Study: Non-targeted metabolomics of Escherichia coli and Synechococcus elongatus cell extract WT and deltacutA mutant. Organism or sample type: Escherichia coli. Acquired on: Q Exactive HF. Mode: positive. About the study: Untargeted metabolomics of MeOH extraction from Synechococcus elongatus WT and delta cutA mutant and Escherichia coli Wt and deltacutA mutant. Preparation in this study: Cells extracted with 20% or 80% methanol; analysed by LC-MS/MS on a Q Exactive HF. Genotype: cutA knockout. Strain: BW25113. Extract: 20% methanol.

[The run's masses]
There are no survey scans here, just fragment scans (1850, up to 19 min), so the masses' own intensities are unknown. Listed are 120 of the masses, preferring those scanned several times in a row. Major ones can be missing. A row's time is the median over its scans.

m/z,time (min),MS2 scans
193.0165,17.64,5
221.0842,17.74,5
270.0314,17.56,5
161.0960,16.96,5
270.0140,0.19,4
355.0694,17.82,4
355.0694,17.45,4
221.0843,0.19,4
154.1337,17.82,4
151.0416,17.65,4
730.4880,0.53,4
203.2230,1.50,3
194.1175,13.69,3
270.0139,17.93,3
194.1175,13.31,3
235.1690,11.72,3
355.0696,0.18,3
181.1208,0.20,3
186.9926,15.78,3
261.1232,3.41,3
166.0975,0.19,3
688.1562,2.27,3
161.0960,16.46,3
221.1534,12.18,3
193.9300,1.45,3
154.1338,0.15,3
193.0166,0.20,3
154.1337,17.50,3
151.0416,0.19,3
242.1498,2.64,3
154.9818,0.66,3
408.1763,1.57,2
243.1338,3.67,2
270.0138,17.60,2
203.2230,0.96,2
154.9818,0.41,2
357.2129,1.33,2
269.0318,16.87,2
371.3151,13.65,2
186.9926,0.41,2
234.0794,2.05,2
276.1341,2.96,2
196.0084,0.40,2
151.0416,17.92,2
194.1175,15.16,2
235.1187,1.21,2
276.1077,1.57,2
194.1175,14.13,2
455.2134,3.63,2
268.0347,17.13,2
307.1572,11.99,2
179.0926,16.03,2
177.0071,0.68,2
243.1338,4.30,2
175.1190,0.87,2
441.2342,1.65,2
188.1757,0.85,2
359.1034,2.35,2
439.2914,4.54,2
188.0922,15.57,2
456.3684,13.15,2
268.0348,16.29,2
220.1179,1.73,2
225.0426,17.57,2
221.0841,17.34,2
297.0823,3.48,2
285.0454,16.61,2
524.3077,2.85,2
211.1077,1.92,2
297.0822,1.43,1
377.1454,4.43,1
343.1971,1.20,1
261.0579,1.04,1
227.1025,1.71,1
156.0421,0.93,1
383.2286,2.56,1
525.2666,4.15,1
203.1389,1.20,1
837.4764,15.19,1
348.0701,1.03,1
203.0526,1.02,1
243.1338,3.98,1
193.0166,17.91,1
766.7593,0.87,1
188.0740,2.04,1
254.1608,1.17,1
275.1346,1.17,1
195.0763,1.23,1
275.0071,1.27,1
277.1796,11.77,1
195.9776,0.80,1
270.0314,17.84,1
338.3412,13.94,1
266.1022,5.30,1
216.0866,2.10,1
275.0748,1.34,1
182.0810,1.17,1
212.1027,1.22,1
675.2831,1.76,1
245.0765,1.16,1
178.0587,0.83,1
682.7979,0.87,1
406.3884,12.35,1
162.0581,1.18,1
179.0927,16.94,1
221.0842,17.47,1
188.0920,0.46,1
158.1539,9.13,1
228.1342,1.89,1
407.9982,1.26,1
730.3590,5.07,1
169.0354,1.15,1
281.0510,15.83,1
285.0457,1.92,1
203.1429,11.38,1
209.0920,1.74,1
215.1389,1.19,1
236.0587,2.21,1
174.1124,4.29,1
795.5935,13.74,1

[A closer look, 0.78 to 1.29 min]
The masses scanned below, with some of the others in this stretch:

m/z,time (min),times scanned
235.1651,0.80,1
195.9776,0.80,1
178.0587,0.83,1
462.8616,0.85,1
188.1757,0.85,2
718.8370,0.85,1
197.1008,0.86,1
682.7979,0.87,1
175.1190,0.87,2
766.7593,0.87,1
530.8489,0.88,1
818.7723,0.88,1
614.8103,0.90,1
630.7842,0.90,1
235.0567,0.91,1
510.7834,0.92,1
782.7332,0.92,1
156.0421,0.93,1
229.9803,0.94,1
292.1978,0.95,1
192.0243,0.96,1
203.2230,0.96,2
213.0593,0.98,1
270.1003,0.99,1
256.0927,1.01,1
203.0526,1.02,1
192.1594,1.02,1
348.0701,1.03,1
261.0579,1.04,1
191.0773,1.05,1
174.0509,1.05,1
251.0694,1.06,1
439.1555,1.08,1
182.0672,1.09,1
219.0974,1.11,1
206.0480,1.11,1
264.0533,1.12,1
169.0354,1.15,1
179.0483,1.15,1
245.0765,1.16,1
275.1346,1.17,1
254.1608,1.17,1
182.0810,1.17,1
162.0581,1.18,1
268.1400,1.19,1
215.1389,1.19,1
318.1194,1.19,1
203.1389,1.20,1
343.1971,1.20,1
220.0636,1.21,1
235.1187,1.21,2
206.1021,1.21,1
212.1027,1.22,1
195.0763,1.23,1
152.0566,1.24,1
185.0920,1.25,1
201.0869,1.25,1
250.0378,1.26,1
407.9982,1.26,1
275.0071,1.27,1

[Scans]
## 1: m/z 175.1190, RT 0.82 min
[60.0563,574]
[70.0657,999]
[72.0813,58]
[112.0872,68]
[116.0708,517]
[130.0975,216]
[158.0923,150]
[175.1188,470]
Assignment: Arginine, C6H14N4O2, [M+H]+, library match (level 2). SMILES N=C(N)NCCCC(N)C(=O)O. Belongs to Organic acids and derivatives / Carboxylic acids and derivatives.
Peak formulas, by exact mass:
m/z 175.1188 C6H15N4O2+ (precursor)
m/z 158.0923 C6H12N3O2+ loss of NH3
m/z 130.0975 C5H12N3O+ loss of CH3NO
m/z 116.0708 C5H10NO2+ from *CCCC(N)C(=O)O
m/z 112.0872 C5H10N3+ loss of CH5NO2
m/z 72.0813 C4H10N+
m/z 70.0657 C4H8N+

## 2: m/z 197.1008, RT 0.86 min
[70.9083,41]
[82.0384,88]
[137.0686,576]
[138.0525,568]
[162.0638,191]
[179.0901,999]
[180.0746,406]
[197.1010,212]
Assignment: Comes out with scan 1, and the two masses fit one molecule, C6H14N4O2, as [M+H]+ there and [M+Na]+ here. [M+Na]+ of Arginine (C6H14N4O2); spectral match. N=C(N)NCCCC(N)C(=O)O. Belongs to Organic acids and derivatives / Carboxylic acids and derivatives.
Peak formulas, by exact mass:
m/z 197.1010 C6H14N4NaO2+ (precursor)
m/z 180.0746 C6H11N3NaO2+ loss of NH3
m/z 179.0901 C6H12N4NaO+ loss of H2O
m/z 138.0525 C5H9NNaO2+ loss of CH5N3
m/z 137.0686 C5H10N2NaO+ loss of CH4N2O

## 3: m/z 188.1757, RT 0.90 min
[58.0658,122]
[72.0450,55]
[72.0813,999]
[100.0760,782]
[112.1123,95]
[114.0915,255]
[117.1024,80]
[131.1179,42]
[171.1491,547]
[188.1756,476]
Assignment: N8-Acetylspermidine, CC(=O)NCCCCNCCCN; C9H21N3O, [M+H]+. No standard was run. Confidence 0.95. Likely class: Carboximidic acids and derivatives.
Ranked candidates for C9H21N3O [M+H]+:
N8-Acetylspermidine, CC(=O)NCCCCNCCCN, p=0.95
not listed, p=0.05
Peak formulas, by exact mass:
m/z 188.1756 C9H22N3O+ (precursor)
m/z 171.1491 C9H19N2O+ loss of NH3
m/z 131.1179 C6H15N2O+ from *NCCCCNC(C)=O
m/z 117.1024 C5H13N2O+ loss of C4H9N
m/z 114.0915 C6H12NO+ from *CCCCNC(C)=O
m/z 112.1123 C7H14N+ loss of C2H8N2O
m/z 100.0760 C5H10NO+ from *CCCNC(C)=O
m/z 72.0813 C4H10N+
m/z 72.0450 C3H6NO+
m/z 58.0658 C3H8N+

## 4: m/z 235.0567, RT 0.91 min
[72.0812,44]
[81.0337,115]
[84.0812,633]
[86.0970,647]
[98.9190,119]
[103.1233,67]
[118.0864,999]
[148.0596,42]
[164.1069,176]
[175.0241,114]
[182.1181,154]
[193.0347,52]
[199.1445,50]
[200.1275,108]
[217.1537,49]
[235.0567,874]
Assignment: Composition C6H13KN4NaO2+; not identified further. Another ion of the same compound would help confirm this. Confidence 0.97.
Peak formulas, by exact mass:
m/z 235.0567 C6H13KN4NaO2+ (precursor)
m/z 193.0347 C5H11KN2NaO2+ loss of CH2N2
m/z 175.0241 C5H9KN2NaO+ loss of CH4N2O
m/z 118.0864 C5H12NO2+
m/z 86.0970 C5H12N+
m/z 84.0812 C5H10N+
m/z 72.0812 C4H10N+

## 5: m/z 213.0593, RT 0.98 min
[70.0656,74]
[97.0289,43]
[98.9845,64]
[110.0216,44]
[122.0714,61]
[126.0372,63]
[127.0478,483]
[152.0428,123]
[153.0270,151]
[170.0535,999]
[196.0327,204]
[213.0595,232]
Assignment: C5H10N4NaO4+; most likely C5H10N4O4 as [M+Na]+. No structure assigned. Confidence 0.99. Likely class: Carboxylic acids and derivatives.
Ranked candidates for C5H10N4O4 [M+Na]+:
2,3-bis(carbamoylamino)propanoic acid, NC(=O)NCC(NC(N)=O)C(=O)O (in silico), p=0.15
NC(=O)N(CC(N)C(=O)O)C(N)=O (in silico), p=0.07
not listed, p=0.78
Peak formulas, by exact mass:
m/z 213.0595 C5H10N4NaO4+ (precursor)
m/z 196.0327 C5H7N3NaO4+ loss of NH3
m/z 170.0535 C4H9N3NaO3+ loss of HNCO
m/z 153.0270 C4H6N2NaO3+ loss of CH4N2O
m/z 152.0428 C4H7N3NaO2+ loss of CH3NO2
m/z 127.0478 C3H8N2NaO2+ loss of C2H2N2O2
m/z 110.0216 C3H5NNaO2+
m/z 70.0656 C4H8N+

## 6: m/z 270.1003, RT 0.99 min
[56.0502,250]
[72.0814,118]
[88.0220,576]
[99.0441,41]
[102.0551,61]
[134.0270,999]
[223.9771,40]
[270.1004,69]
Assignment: C9H20NO6S+; most likely C9H19NO6S as [M+H]+. No structure assigned. Confidence 0.98. Likely class: Carboxylic acids and derivatives.
Ranked candidates for C9H19NO6S [M+H]+:
NC(CCSCC(O)C(O)C(O)CO)C(=O)O (in silico), p=0.18
not listed, p=0.82
Peak formulas, by exact mass:
m/z 270.1004 C9H20NO6S+ (precursor)
m/z 134.0270 C4H8NO2S+
m/z 102.0551 C4H8NO2+
m/z 99.0441 C5H7O2+
m/z 88.0220 C3H6NS+
m/z 72.0814 C4H10N+
m/z 56.0502 C3H6N+

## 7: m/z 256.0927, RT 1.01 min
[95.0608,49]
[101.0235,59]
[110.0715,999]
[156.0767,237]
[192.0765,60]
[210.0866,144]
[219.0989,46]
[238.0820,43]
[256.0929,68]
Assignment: C10H14N3O5+; most likely C10H13N3O5 as [M+H]+. No structure assigned. Confidence 0.99. Likely class: Carboxylic acids and derivatives.
Ranked candidates for C10H13N3O5 [M+H]+:
O=C(O)CCC(=O)NC(Cc1cnc[nH]1)C(=O)O (in silico), p=0.10
not listed, p=0.90
Peak formulas, by exact mass:
m/z 256.0929 C10H14N3O5+ (precursor)
m/z 238.0820 C10H12N3O4+ loss of H2O
m/z 210.0866 C9H12N3O3+ loss of CH2O2
m/z 192.0765 C9H10N3O2+ loss of CH2O2 + H2O
m/z 156.0767 C6H10N3O2+
m/z 110.0715 C5H8N3+
m/z 101.0235 C4H5O3+
m/z 95.0608 C5H7N2+

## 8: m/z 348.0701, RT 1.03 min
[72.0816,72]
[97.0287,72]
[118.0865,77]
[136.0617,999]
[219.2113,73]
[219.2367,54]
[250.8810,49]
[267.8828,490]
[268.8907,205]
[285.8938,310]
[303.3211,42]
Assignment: [M+H]+ of C10H14N5O7P; best candidate, uncertain: adenosine 5'-monophosphate, Nc1ncnc2c1ncn2C1OC(COP(=O)(O)O)C(O)C1O. Some main peaks are unassigned, so the spectrum may be mixed.

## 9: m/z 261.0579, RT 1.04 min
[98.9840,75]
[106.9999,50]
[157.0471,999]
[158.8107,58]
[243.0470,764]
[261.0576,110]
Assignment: Composition C8H14NaO8+; not identified further. Confidence 0.94.
Peak formulas, by exact mass:
m/z 261.0576 C8H14NaO8+ (precursor)
m/z 243.0470 C8H12NaO7+ loss of H2O
m/z 157.0471 C5H10NaO4+

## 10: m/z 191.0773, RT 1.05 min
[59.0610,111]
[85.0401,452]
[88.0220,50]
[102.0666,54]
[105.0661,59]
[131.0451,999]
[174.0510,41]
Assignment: Comes out with scan 5, and together they fit one molecule, C5H10N4O4, as [M+Na]+ there and [M+H]+ here. That would make the ion C5H11N4O4+.
Ranked candidates for C5H10N4O4 [M+H]+:
2,3-bis(carbamoylamino)propanoic acid, NC(=O)NCC(NC(N)=O)C(=O)O (in silico), p=0.11
NC(=O)NC(=O)NCC(N)C(=O)O (in silico), p=0.09
not listed, p=0.80
Peak formulas, by exact mass:
m/z 174.0510 C5H8N3O4+ loss of NH3
m/z 131.0451 C4H7N2O3+ loss of CH4N2O
m/z 105.0661 C3H9N2O2+ loss of C2H2N2O2
m/z 102.0666 C3H8N3O+ loss of C2H3NO3
m/z 85.0401 C3H5N2O+
m/z 59.0610 C2H7N2+

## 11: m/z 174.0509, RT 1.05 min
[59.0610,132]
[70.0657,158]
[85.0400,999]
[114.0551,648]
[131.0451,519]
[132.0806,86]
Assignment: C5H8N3O4+; most likely C5H7N3O4 as [M+H]+. No structure assigned. Confidence 0.76.
Ranked candidates for C5H7N3O4 [M+H]+:
NC(=O)N1C(=O)NCC1C(=O)O (in silico), p=0.20
not listed, p=0.80
Peak formulas, by exact mass:
m/z 131.0451 C4H7N2O3+ loss of HNCO
m/z 85.0400 C3H5N2O+ loss of C2H3NO3
m/z 70.0657 C4H8N+
m/z 59.0610 C2H7N2+

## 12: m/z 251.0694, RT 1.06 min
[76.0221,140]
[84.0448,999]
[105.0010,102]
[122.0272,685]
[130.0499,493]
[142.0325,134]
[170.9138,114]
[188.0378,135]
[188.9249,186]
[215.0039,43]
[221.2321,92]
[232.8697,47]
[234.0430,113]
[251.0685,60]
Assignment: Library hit: gamma-Glutamylcysteine; C8H14N2O5S; [M+H]+; C(=O)(O)C(CS)NC(=O)CCC(N)C(=O)O. Compound class: Organic acids and derivatives / Carboxylic acids and derivatives.
Peak formulas, by exact mass:
m/z 251.0685 C8H15N2O5S+ (precursor)
m/z 234.0430 C8H12NO5S+ loss of NH3
m/z 188.0378 C7H10NO3S+ loss of CH5NO2
m/z 142.0325 C6H8NOS+
m/z 130.0499 C5H8NO3+ from *C(=O)CCC(N)C(=O)O
m/z 122.0272 C3H8NO2S+
m/z 105.0010 C3H5O2S+
m/z 84.0448 C4H6NO+
m/z 76.0221 C2H6NS+

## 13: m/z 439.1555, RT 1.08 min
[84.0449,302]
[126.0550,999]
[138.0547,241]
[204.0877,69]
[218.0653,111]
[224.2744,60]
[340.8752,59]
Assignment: C16H27N2O12+; most likely C16H26N2O12 as [M+H]+. No structure assigned. Confidence 0.98. Likely class: Organooxygen compounds.
Peak formulas, by exact mass:
m/z 218.0653 C8H12NO6+
m/z 204.0877 C8H14NO5+
m/z 138.0547 C7H8NO2+
m/z 126.0550 C6H8NO2+
m/z 84.0449 C4H6NO+

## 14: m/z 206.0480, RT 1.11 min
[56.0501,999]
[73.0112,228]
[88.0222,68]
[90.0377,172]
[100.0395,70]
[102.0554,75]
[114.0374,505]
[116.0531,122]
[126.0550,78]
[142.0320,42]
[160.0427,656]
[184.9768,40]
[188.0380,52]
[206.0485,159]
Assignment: C7H12NO4S+; most likely C7H11NO4S as [M+H]+. No structure assigned. Confidence 0.98. Likely class: Carboxylic acids and derivatives.
Ranked candidates for C7H11NO4S [M+H]+:
CC1(C(=O)O)NC(C(=O)O)CCS1 (in silico), p=0.16
1,4-thiazepane-3,5-dicarboxylic acid, O=C(O)C1CCSCC(C(=O)O)N1, p=0.16
2-ethyl-1,3-thiazolidine-2,4-dicarboxylic acid, CCC1(C(=O)O)NC(C(=O)O)CS1, p=0.04
not listed, p=0.64
Peak formulas, by exact mass:
m/z 206.0485 C7H12NO4S+ (precursor)
m/z 188.0380 C7H10NO3S+ loss of H2O
m/z 160.0427 C6H10NO2S+ loss of CH2O2
m/z 142.0320 C6H8NOS+ loss of CH2O2 + H2O
m/z 126.0550 C6H8NO2+ loss of CH4O2S
m/z 116.0531 C5H10NS+ loss of C2H2O4
m/z 114.0374 C5H8NS+ loss of C2H4O4
m/z 102.0554 C4H8NO2+
m/z 100.0395 C4H6NO2+
m/z 90.0377 C3H8NS+
m/z 88.0222 C3H6NS+
m/z 73.0112 C3H5S+
m/z 56.0501 C3H6N+

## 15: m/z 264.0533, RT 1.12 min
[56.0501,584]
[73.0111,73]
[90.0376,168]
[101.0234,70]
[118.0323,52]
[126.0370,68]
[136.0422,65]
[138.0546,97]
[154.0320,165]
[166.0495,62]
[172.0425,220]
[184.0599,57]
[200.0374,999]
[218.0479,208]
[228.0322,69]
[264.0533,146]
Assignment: C9H14NO6S+; most likely C9H13NO6S as [M+H]+. No structure assigned. Confidence 0.98. Likely class: Carboxylic acids and derivatives.
Ranked candidates for C9H13NO6S [M+H]+:
O=C(CCC(=O)C(=O)O)NC(CCS)C(=O)O (in silico), p=0.16
O=C(O)CCC(=O)C(=O)NC(CCS)C(=O)O (in silico), p=0.04
not listed, p=0.80
Peak formulas, by exact mass:
m/z 264.0533 C9H14NO6S+ (precursor)
m/z 228.0322 C9H10NO4S+ loss of 2 H2O
m/z 218.0479 C8H12NO4S+ loss of CH2O2
m/z 200.0374 C8H10NO3S+ loss of CH2O2 + H2O
m/z 184.0599 C8H10NO4+ loss of CH4O2S
m/z 172.0425 C7H10NO2S+ loss of C2H4O4
m/z 166.0495 C8H8NO3+
m/z 154.0320 C7H8NOS+
m/z 138.0546 C7H8NO2+
m/z 136.0422 C4H10NO2S+
m/z 126.0370 C6H8NS+
m/z 118.0323 C4H8NOS+
m/z 101.0234 C4H5O3+
m/z 90.0376 C3H8NS+
m/z 73.0111 C3H5S+
m/z 56.0501 C3H6N+

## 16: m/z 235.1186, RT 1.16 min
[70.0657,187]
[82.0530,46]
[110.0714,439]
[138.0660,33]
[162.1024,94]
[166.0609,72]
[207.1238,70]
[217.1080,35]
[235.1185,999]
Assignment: Composition C11H15N4O2+; not identified further. Confidence 1.00. Likely class: Carboxylic acids and derivatives.
Peak formulas, by exact mass:
m/z 235.1185 C11H15N4O2+ (precursor)
m/z 217.1080 C11H13N4O+ loss of H2O
m/z 207.1238 C10H15N4O+ loss of CO
m/z 166.0609 C7H8N3O2+ loss of C4H7N
m/z 162.1024 C9H12N3+ loss of C2H3NO2
m/z 138.0660 C6H8N3O+ loss of C5H7NO
m/z 110.0714 C5H8N3+
m/z 70.0657 C4H8N+

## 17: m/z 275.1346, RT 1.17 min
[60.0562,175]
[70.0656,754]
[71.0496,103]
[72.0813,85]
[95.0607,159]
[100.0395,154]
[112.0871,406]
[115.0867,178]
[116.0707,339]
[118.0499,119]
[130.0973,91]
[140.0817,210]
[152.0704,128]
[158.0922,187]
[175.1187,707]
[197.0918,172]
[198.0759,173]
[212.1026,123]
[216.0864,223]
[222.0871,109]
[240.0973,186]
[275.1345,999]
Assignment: Level 3: C10H18N4O5 | [M+H]+ | 5-carbamimidamido-2-(3-carboxypropanoylamino)pentanoic acid or isomer | N=C(N)NCCCC(NC(=O)CCC(=O)O)C(=O)O. Compound class: Organic acids and derivatives > Carboxylic acids and derivatives.
Peak formulas, by exact mass:
m/z 275.1345 C10H19N4O5+ (precursor)
m/z 240.0973 C10H14N3O4+ loss of H2O + NH3
m/z 222.0871 C10H12N3O3+ loss of 2 H2O + NH3
m/z 216.0864 C9H14NO5+ loss of CH5N3
m/z 212.1026 C9H14N3O3+ loss of CH5NO2
m/z 198.0759 C9H12NO4+ loss of CH7N3O
m/z 197.0918 C9H13N2O3+ loss of CH6N2O2
m/z 175.1187 C6H15N4O2+
m/z 158.0922 C6H12N3O2+
m/z 140.0817 C6H10N3O+
m/z 116.0707 C5H10NO2+
m/z 112.0871 C5H10N3+
m/z 95.0607 C5H7N2+
m/z 70.0656 C4H8N+

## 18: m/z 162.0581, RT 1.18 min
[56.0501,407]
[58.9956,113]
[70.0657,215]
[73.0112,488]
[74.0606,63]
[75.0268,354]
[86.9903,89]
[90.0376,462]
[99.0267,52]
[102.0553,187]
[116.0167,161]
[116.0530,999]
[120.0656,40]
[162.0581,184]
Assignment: Composition C6H12NO2S+; not identified further. Confidence 0.99.
Ranked candidates for C6H11NO2S [M+H]+:
2-methyl-1,3-thiazinane-4-carboxylic acid, CC1NC(C(=O)O)CCS1, p=0.07
2-(ethenylamino)-4-sulfanylbutanoic acid, C=CNC(CCS)C(=O)O, p=0.06
O=C1SCCC1NCCO (in silico), p=0.05
not listed, p=0.82
Peak formulas, by exact mass:
m/z 162.0581 C6H12NO2S+ (precursor)
m/z 116.0530 C5H10NS+ loss of CH2O2
m/z 116.0167 C4H6NOS+ loss of C2H6O
m/z 102.0553 C4H8NO2+ loss of C2H4S
m/z 99.0267 C5H7S+ loss of CH5NO2
m/z 90.0376 C3H8NS+ loss of C3H4O2
m/z 86.9903 C3H3OS+ loss of C3H9NO
m/z 75.0268 C3H7S+ loss of C3H5NO2
m/z 74.0606 C3H8NO+ loss of C3H4OS
m/z 73.0112 C3H5S+ loss of C3H7NO2
m/z 70.0657 C4H8N+ loss of C2H4O2S
m/z 58.9956 C2H3S+
m/z 56.0501 C3H6N+

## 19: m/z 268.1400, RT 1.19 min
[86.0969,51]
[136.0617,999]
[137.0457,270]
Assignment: Ranked ion formulas (unconfirmed): C11H18N5O3+, score 0.78. If right, neutral C11H17N5O3, [M+H]+. Assuming C11H18N5O3+: assigned ions: 137.0457 C5H5N4O+, 136.0617 C5H6N5+, 86.0969 C5H12N+.

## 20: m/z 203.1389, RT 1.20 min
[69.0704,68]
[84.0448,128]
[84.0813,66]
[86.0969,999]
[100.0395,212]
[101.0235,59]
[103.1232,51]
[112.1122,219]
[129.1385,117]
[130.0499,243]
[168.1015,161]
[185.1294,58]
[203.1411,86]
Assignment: C9H19N2O3+; most likely C9H18N2O3 as [M+H]+. No structure assigned. Confidence 0.95.
Ranked candidates for C9H18N2O3 [M+H]+:
4-(5-aminopentylamino)-4-oxobutanoic acid, NCCCCCNC(=O)CCC(=O)O (in silico), p=0.19
not listed, p=0.81
Peak formulas, by exact mass:
m/z 203.1411 C9H19N2O3+ (precursor)
m/z 185.1294 C9H17N2O2+ loss of H2O
m/z 168.1015 C9H14NO2+ loss of H2O + NH3
m/z 130.0499 C5H8NO3+ loss of C4H11N
m/z 129.1385 C7H17N2+ loss of C2H2O3
m/z 112.1122 C7H14N+ loss of C2H5NO3
m/z 103.1232 C5H15N2+
m/z 101.0235 C4H5O3+
m/z 100.0395 C4H6NO2+
m/z 86.0969 C5H12N+
m/z 84.0813 C5H10N+
m/z 84.0448 C4H6NO+
m/z 69.0704 C5H9+

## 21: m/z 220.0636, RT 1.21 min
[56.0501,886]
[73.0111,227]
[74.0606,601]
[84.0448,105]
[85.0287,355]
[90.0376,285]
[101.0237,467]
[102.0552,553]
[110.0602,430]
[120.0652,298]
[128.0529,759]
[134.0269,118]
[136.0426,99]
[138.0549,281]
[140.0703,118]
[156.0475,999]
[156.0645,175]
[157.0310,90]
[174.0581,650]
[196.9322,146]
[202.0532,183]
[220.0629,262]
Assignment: C8H14NO4S+; most likely C8H13NO4S as [M+H]+. No structure assigned. Confidence 0.82. Likely class: Carboxylic acids and derivatives.
Ranked candidates for C8H13NO4S [M+H]+:
O=C(O)C=CCNC(CCS)C(=O)O (in silico), p=0.14
2-amino-4-(2-oxooxolan-3-yl)sulfanylbutanoic acid, NC(CCSC1CCOC1=O)C(=O)O, p=0.05
CC(O)C(NC1CCSC1=O)C(=O)O (in silico), p=0.05
2-(4-oxobutanoylamino)-4-sulfanylbutanoic acid, O=CCCC(=O)NC(CCS)C(=O)O, p=0.04
not listed, p=0.72
Peak formulas, by exact mass:
m/z 220.0629 C8H14NO4S+ (precursor)
m/z 202.0532 C8H12NO3S+ loss of H2O
m/z 174.0581 C7H12NO2S+ loss of CH2O2
m/z 157.0310 C7H9O2S+ loss of CH5NO2
m/z 156.0475 C7H10NOS+ loss of CH2O2 + H2O
m/z 140.0703 C7H10NO2+ loss of CH4O2S
m/z 138.0549 C7H8NO2+
m/z 136.0426 C4H10NO2S+ loss of C4H4O2
m/z 134.0269 C4H8NO2S+ loss of C4H6O2
m/z 128.0529 C6H10NS+ loss of C2H4O4
m/z 120.0652 C4H10NO3+ loss of C4H4OS
m/z 110.0602 C6H8NO+
m/z 102.0552 C4H8NO2+
m/z 101.0237 C4H5O3+
m/z 90.0376 C3H8NS+
m/z 85.0287 C4H5O2+
m/z 84.0448 C4H6NO+
m/z 74.0606 C3H8NO+
m/z 73.0111 C3H5S+
m/z 56.0501 C3H6N+

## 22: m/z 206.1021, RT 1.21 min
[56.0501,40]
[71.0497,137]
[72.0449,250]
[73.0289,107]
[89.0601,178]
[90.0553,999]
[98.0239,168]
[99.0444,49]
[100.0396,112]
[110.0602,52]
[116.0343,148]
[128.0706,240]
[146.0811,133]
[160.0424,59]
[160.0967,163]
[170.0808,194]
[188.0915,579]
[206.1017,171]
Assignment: C8H16NO5+; most likely C8H15NO5 as [M+H]+. No structure assigned. Confidence 1.00. Likely class: Carboxylic acids and derivatives.
Ranked candidates for C8H15NO5 [M+H]+:
3-[(2,3-dihydroxy-3-methylbutanoyl)amino]propanoic acid, CC(C)(O)C(O)C(=O)NCCC(=O)O, p=0.12
3-[(2,4-dihydroxy-3-methylbutanoyl)amino]propanoic acid, CC(CO)C(O)C(=O)NCCC(=O)O, p=0.05
not listed, p=0.83
Peak formulas, by exact mass:
m/z 206.1017 C8H16NO5+ (precursor)
m/z 188.0915 C8H14NO4+ loss of H2O
m/z 170.0808 C8H12NO3+ loss of 2 H2O
m/z 160.0967 C7H14NO3+ loss of CH2O2
m/z 146.0811 C6H12NO3+ loss of C2H4O2
m/z 128.0706 C6H10NO2+ loss of C2H6O3
m/z 116.0343 C4H6NO3+ loss of C4H10O2
m/z 110.0602 C6H8NO+
m/z 100.0396 C4H6NO2+
m/z 99.0444 C5H7O2+
m/z 98.0239 C4H4NO2+
m/z 90.0553 C3H8NO2+
m/z 89.0601 C4H9O2+
m/z 73.0289 C3H5O2+
m/z 72.0449 C3H6NO+
m/z 71.0497 C4H7O+
m/z 56.0501 C3H6N+

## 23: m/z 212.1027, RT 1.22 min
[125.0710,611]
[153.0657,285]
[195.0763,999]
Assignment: Composition C9H14N3O3+; not identified further. Confidence 1.00. Likely class: Carboxylic acids and derivatives.
Peak formulas, by exact mass:
m/z 195.0763 C9H11N2O3+ loss of NH3
m/z 153.0657 C7H9N2O2+ loss of C2H5NO
m/z 125.0710 C6H9N2O+ loss of C3H5NO2

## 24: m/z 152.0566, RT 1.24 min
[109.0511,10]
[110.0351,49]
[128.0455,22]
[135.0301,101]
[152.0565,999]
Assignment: Composition C5H6N5O+; not identified further. Confidence 1.00. Likely class: Imidazopyrimidines.
Peak formulas, by exact mass:
m/z 152.0565 C5H6N5O+ (precursor)
m/z 135.0301 C5H3N4O+ loss of NH3
m/z 110.0351 C4H4N3O+ loss of CH2N2
m/z 109.0511 C4H5N4+ loss of HNCO

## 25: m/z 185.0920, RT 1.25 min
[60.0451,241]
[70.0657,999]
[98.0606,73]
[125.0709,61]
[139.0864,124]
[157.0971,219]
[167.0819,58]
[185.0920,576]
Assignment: Composition C8H13N2O3+; not identified further. Confidence 1.00. Likely class: Carboxylic acids and derivatives.
Ranked candidates for C8H12N2O3 [M+H]+:
O=C1NC(CO)C(=O)N2CCCC12, p=0.47
not listed, p=0.53
Peak formulas, by exact mass:
m/z 185.0920 C8H13N2O3+ (precursor)
m/z 167.0819 C8H11N2O2+ loss of H2O
m/z 157.0971 C7H13N2O2+ loss of CO
m/z 139.0864 C7H11N2O+ loss of CH2O2
m/z 125.0709 C6H9N2O+ loss of C2H4O2
m/z 98.0606 C5H8NO+ loss of C3H5NO2
m/z 70.0657 C4H8N+
m/z 60.0451 C2H6NO+

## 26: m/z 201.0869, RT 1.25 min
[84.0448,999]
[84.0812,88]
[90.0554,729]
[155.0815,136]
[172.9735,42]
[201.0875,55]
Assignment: Composition C8H13N2O4+; not identified further. Confidence 1.00. Likely class: Carboxylic acids and derivatives.
Peak formulas, by exact mass:
m/z 201.0875 C8H13N2O4+ (precursor)
m/z 155.0815 C7H11N2O2+ loss of CH2O2
m/z 90.0554 C3H8NO2+
m/z 84.0812 C5H10N+
m/z 84.0448 C4H6NO+

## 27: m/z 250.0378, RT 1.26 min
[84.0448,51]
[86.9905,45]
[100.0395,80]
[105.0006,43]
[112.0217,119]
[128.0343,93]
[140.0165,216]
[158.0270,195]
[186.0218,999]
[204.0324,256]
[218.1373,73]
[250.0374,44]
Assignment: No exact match. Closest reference: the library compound, O=C(O)CCC(NC(CS)C(=O)O)C(=O)O ([M+H]+ 252.0536), shifted by -2.0157 (-H2). Formula C8H11NO6S, [M+H]+. Suggests two fewer hydrogens (one more ring or double bond). The formula is firmer than the structure.
Peak formulas, by exact mass:
m/z 250.0374 C8H12NO6S+ (precursor)
m/z 204.0324 C7H10NO4S+ loss of CH2O2
m/z 186.0218 C7H8NO3S+ loss of CH2O2 + H2O
m/z 158.0270 C6H8NO2S+ loss of C2H4O4
m/z 140.0165 C6H6NOS+
m/z 128.0343 C5H6NO3+
m/z 112.0217 C5H6NS+
m/z 105.0006 C3H5O2S+
m/z 100.0395 C4H6NO2+
m/z 86.9905 C3H3OS+
m/z 84.0448 C4H6NO+

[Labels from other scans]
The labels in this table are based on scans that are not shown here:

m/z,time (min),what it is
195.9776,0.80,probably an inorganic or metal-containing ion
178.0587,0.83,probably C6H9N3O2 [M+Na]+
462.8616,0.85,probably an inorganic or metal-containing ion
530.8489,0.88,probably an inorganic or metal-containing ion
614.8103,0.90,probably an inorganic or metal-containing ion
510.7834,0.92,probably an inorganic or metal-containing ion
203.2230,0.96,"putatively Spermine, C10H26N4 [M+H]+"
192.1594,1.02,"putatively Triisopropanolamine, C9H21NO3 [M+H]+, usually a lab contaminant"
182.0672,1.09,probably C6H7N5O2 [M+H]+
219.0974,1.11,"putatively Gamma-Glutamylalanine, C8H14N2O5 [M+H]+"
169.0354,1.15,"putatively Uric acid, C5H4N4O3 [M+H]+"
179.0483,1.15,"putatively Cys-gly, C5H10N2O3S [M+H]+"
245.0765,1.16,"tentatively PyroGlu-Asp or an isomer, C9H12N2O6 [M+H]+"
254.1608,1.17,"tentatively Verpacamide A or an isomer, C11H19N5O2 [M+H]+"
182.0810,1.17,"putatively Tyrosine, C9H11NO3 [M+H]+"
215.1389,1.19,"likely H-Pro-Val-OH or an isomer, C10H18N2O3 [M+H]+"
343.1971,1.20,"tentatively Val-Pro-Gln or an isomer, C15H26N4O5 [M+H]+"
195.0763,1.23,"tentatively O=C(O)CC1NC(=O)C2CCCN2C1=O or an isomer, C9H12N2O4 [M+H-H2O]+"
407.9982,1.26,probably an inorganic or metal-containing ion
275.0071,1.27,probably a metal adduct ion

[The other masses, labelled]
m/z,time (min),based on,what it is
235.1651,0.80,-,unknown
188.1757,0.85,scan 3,"N8-Acetylspermidine, C9H21N3O [M+H]+"
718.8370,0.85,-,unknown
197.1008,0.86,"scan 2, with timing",probably [M+Na]+ of the molecule that gives 175.1190 (putatively Arginine)
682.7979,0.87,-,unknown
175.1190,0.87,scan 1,"putatively Arginine, C6H14N4O2 [M+H]+"
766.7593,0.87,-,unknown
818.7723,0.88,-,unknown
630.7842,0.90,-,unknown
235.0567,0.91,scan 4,probably C6H13KN4NaO2+
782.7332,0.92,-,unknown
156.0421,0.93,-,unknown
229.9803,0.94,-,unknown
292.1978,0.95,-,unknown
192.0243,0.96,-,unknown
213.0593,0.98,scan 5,probably C5H10N4O4 [M+Na]+
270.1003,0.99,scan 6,probably C9H19NO6S [M+H]+
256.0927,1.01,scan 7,probably C10H13N3O5 [M+H]+
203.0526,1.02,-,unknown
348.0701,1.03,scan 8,"tentatively adenosine 5'-monophosphate, C10H14N5O7P [M+H]+ (the spectrum may be mixed)"
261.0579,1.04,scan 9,C8H14NaO8+
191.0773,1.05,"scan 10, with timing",probably [M+NH4]+ of the molecule that gives 174.0509 (C5H7N3O4)
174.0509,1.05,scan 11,probably C5H7N3O4 [M+H]+
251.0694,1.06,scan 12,"putatively gamma-Glutamylcysteine, C8H14N2O5S [M+H]+"
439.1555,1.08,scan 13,probably C16H26N2O12 [M+H]+
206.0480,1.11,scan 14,probably C7H11NO4S [M+H]+
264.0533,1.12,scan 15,probably C9H13NO6S [M+H]+
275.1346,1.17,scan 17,"tentatively 5-carbamimidamido-2-(3-carboxypropanoylamino)pentanoic acid or an isomer, C10H18N4O5 [M+H]+"
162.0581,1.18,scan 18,C6H12NO2S+
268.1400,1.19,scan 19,unknown
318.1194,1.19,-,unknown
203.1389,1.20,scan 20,probably C9H18N2O3 [M+H]+
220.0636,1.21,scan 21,probably C8H13NO4S [M+H]+
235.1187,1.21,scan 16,C11H15N4O2+
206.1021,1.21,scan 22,probably C8H15NO5 [M+H]+
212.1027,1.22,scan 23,C9H14N3O3+
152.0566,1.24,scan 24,C5H6N5O+
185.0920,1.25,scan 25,C8H13N2O3+
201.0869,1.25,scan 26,C8H13N2O4+
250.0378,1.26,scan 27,probably C8H11NO6S [M+H]+

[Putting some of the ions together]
- At 0.87 min, 2 masses probably come from one molecule, putatively Arginine (C6H14N4O2): 175.1190 [M+H]+ and 197.1008 [M+Na]+.
- At 1.05 min, 2 masses probably come from one molecule, C5H7N3O4: 174.0509 [M+H]+ and 191.0773 [M+NH4]+.